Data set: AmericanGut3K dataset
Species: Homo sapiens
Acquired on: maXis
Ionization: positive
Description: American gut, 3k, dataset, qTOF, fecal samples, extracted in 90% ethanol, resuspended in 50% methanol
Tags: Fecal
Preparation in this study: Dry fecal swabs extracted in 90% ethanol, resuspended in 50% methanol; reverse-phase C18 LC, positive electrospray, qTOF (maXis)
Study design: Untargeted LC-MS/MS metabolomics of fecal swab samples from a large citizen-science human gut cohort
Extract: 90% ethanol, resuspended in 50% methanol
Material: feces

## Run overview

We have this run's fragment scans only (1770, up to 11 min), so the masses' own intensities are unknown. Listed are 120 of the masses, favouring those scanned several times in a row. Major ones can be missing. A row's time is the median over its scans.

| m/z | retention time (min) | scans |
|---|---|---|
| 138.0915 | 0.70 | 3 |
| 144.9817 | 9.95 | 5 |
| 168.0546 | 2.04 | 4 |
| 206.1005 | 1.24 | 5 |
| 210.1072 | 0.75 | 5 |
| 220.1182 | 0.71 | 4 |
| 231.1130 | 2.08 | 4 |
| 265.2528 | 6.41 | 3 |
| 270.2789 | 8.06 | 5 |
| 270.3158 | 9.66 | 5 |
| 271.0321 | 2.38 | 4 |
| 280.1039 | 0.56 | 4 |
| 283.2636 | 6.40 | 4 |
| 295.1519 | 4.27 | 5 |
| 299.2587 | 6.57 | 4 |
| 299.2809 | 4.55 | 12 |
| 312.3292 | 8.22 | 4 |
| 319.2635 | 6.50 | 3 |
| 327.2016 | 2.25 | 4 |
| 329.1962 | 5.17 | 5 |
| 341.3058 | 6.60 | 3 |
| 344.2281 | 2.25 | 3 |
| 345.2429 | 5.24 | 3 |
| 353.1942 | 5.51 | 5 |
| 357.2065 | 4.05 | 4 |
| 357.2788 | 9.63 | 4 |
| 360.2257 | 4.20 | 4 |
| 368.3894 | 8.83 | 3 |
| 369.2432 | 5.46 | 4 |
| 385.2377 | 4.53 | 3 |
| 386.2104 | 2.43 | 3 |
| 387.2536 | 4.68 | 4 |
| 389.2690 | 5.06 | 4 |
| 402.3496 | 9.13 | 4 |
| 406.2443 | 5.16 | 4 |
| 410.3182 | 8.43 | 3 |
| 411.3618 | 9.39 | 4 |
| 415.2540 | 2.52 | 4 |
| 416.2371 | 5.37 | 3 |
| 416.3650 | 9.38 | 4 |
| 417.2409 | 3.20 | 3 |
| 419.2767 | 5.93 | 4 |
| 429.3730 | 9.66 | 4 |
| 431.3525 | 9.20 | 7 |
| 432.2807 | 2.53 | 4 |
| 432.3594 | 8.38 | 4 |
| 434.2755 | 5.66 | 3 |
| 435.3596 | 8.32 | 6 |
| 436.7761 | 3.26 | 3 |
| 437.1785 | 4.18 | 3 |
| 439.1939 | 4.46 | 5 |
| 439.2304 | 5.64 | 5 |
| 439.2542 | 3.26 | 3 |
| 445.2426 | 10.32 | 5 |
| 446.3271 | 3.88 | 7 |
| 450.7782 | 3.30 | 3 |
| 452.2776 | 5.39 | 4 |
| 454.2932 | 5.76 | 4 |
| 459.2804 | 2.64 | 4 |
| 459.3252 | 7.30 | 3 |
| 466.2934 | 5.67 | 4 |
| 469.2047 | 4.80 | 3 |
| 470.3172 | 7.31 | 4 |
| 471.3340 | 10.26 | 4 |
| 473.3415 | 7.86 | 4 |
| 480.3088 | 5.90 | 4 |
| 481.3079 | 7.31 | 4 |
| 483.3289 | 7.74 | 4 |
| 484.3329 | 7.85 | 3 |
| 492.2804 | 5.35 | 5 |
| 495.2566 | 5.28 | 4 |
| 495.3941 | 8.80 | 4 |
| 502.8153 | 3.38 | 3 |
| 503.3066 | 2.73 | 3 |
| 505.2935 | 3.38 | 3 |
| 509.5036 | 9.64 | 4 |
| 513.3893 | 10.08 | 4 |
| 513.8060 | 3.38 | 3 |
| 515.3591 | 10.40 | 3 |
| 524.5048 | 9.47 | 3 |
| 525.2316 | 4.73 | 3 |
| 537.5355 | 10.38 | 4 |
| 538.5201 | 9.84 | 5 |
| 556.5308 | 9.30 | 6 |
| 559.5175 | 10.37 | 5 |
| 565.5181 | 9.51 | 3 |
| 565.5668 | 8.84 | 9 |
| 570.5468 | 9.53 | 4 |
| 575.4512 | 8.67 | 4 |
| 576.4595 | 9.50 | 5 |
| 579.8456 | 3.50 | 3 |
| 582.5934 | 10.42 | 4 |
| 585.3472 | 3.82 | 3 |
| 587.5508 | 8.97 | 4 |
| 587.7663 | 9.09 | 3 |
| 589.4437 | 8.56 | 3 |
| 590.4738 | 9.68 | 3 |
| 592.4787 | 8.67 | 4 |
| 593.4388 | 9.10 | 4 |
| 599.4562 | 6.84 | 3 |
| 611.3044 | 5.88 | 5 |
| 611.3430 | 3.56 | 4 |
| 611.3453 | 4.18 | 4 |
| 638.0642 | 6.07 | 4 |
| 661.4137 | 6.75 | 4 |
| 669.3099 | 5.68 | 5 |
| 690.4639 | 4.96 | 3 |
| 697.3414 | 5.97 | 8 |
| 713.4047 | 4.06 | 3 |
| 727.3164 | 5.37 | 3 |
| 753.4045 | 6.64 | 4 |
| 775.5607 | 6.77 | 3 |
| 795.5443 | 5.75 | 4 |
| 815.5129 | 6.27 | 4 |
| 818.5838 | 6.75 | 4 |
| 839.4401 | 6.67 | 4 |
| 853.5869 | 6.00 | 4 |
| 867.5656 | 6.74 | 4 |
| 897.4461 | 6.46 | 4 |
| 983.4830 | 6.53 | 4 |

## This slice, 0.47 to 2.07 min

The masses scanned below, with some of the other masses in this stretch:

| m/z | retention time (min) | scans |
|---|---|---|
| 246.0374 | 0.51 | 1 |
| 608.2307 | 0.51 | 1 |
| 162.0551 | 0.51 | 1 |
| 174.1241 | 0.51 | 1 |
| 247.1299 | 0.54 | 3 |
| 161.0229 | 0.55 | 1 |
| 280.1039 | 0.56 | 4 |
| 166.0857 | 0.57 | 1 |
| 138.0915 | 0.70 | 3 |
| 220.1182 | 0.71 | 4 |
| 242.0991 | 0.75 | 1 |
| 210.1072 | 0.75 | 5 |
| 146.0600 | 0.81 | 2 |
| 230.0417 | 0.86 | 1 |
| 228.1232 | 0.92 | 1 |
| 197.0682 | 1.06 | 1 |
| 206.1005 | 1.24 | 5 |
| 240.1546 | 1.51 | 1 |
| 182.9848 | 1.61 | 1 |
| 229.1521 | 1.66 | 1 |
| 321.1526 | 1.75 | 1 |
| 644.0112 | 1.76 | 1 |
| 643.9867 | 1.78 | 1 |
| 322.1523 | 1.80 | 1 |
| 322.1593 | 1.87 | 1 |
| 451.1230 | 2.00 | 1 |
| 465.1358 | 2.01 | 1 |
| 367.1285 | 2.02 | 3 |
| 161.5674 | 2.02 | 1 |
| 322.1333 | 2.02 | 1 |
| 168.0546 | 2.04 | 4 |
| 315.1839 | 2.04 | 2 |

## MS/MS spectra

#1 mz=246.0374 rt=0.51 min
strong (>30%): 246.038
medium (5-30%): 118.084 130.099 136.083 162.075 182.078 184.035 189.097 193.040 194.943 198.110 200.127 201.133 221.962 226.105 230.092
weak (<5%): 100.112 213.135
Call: The ion is C10H9NNaO5+. Another ion of the same compound would help confirm this.

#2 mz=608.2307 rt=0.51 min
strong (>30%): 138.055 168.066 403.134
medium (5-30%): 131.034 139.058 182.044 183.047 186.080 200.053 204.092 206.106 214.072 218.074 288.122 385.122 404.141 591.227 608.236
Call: By mass alone: 168.066 C8H10NO3+, 138.055 C7H8NO2+, 131.034 C5H7O4+.

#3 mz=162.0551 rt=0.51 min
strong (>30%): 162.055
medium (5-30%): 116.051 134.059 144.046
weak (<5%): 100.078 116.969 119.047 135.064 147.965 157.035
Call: The ion is C9H8NO2+. A better scan would help confirm this.

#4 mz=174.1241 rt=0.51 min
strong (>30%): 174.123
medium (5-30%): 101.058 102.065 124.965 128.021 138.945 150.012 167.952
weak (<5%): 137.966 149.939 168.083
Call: Tentative composition C7H16N3O2+. A better scan would help confirm this.

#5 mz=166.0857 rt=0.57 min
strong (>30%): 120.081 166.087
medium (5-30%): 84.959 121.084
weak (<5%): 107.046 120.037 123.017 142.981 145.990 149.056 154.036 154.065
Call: Tentative composition C9H12NO2+. A better scan would help confirm this. Confidence 0.73.
Annotated peaks:
  m/z 166.087 C9H12NO2+ precursor
  m/z 120.081 C8H10N+ loss of CH2O2
Chance of each structure:
  Cinnamic acid, O=C(O)C=Cc1ccccc1 as [M+NH4]+ 0.21
  Phenylalanine, NC(Cc1ccccc1)C(=O)O as [M+H]+ 0.09
  something else 0.70

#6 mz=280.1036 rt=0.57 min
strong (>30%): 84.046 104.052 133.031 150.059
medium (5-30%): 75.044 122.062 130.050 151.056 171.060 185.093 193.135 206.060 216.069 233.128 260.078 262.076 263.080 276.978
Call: Tentative composition C11H22NO3S2+.

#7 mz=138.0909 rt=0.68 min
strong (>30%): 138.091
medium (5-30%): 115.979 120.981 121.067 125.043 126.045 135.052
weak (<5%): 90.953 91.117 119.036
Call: Tentative composition C8H12NO+. A better scan would help confirm this.

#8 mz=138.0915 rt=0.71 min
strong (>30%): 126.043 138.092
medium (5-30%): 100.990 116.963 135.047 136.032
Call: The ion is C8H12NO+.

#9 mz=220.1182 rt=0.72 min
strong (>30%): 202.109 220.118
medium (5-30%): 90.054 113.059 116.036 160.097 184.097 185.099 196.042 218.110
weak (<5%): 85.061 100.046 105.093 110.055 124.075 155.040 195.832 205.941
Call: The ion is C9H18NO5+.

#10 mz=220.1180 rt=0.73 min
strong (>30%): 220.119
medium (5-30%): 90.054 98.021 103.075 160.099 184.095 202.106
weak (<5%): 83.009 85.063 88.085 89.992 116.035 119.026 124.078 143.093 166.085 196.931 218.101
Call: The ion is C9H18NO5+. A better scan would help confirm this.

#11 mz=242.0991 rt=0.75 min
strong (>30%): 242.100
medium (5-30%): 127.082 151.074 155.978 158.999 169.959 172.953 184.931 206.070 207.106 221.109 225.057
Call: Tentative composition C9H17NNaO5+. A better scan would help confirm this.

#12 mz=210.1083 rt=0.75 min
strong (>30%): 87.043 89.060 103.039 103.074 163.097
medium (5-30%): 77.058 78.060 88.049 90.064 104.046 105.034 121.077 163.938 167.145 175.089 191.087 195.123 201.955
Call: By mass alone: 163.097 C7H15O4+, 103.039 C4H7O3+.

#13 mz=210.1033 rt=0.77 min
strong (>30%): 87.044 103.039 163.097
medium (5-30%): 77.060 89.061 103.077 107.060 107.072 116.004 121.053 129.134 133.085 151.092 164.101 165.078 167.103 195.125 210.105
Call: No annotation.

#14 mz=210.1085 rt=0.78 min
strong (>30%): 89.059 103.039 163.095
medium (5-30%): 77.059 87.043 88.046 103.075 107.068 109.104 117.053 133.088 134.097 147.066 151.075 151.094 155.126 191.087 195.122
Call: Ranked ion formulas (unconfirmed): C6H16N3O5+ 0.73. If right, neutral C6H15N3O5, [M+H]+. If C6H16N3O5+: assigned product ions: 103.075 C5H11O2+, 103.039 C4H7O3+, 89.059 C4H9O2+, 77.059 C3H9O2+.

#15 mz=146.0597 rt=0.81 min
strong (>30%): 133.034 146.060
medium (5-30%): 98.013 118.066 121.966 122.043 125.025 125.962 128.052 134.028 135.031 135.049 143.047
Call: The ion is C9H8NO+. A better scan would help confirm this.

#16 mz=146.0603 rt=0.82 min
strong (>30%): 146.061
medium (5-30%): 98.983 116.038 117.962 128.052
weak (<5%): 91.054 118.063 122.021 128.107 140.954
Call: The ion is C9H8NO+.

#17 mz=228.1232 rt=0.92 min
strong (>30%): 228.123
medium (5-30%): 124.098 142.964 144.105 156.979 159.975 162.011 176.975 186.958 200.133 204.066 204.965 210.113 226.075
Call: Ion C11H18NO4+, likely [M+H]+ of C11H17NO4; structure open.

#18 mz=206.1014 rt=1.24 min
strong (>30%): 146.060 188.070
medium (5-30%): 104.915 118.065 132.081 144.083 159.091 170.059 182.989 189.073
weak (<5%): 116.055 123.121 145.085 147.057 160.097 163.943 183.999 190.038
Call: By mass alone: 132.081 C9H10N+, 118.065 C8H8N+.

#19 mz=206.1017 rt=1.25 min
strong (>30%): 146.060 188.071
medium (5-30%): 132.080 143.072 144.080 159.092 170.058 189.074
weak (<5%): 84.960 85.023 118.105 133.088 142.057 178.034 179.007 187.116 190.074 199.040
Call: No annotation.

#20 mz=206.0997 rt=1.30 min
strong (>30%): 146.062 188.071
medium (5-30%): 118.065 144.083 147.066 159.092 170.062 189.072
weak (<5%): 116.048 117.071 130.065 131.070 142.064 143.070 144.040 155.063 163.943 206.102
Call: By mass alone: 118.065 C8H8N+.

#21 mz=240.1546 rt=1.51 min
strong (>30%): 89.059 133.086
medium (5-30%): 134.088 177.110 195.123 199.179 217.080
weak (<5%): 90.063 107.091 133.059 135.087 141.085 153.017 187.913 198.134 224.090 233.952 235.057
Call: By mass alone: 89.059 C4H9O2+. Possible markers: 89.059 (polyethylene glycol unit).

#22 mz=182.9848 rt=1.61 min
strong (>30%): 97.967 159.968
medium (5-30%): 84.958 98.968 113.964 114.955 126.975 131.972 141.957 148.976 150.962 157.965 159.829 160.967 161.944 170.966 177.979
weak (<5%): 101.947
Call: Reads as inorganic or metal-containing ion. Confidence 0.80.

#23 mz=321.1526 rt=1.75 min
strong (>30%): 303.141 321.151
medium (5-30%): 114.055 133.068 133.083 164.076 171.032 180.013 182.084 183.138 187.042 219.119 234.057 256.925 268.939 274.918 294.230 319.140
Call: Mass differences fit H2O to 303.141. By mass alone: 114.055 C5H8NO2+.

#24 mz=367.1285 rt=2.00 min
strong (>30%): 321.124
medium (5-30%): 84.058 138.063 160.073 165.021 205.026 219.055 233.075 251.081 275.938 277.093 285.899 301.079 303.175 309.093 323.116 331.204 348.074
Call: Tentative composition C20H19N2O5+. Confidence 0.59.
Annotated peaks:
  m/z 321.124 C19H17N2O3+ loss of CH2O2
  m/z 277.093 C14H15NO5+•
  m/z 251.081 C15H11N2O2+

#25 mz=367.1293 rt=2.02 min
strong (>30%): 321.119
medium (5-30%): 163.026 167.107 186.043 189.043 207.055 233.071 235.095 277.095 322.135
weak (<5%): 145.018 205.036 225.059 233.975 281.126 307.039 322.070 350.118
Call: Tentative composition C20H19N2O5+. A better scan would help confirm this.

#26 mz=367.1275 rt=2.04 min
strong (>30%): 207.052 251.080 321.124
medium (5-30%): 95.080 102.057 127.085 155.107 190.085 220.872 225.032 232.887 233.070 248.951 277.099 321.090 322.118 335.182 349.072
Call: Ion C20H19N2O5+, likely [M+H]+ of C20H18N2O5; structure open. A better scan would help confirm this. Confidence 0.71.
Annotated peaks:
  m/z 321.124 C19H17N2O3+ loss of CH2O2
  m/z 251.080 C12H13NO5+•
  m/z 233.070 C15H9N2O+

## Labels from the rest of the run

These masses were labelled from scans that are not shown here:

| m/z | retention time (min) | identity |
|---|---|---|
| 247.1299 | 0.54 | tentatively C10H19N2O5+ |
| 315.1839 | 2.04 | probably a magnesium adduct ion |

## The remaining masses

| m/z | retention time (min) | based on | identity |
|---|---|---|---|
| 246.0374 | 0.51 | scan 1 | probably C10H9NNaO5+ |
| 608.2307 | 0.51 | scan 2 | not assigned |
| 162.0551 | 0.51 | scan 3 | probably C9H8NO2+ |
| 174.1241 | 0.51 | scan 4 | tentatively C7H16N3O2+ |
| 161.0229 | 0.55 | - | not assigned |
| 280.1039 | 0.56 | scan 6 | tentatively C11H22NO3S2+ |
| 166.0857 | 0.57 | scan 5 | tentatively C9H12NO2+ |
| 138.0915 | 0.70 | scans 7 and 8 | tentatively C8H12NO+ |
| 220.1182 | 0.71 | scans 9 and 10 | probably C9H18NO5+ |
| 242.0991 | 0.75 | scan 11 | tentatively C9H17NNaO5+ |
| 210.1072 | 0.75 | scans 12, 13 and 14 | not assigned |
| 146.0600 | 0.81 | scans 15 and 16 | probably C9H8NO+ |
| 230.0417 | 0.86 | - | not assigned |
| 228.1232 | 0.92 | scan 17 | probably C11H17NO4 [M+H]+ |
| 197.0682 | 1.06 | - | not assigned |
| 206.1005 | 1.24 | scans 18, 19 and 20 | not assigned |
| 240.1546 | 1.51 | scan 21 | not assigned |
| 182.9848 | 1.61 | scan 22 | probably an inorganic or metal-containing ion |
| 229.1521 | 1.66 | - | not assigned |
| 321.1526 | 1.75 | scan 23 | not assigned |
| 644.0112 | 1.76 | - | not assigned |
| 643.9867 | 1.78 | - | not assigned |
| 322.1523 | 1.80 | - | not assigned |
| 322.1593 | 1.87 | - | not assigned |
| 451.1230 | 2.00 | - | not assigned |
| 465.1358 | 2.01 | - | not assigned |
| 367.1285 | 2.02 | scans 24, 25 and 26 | probably C20H18N2O5 [M+H]+ |
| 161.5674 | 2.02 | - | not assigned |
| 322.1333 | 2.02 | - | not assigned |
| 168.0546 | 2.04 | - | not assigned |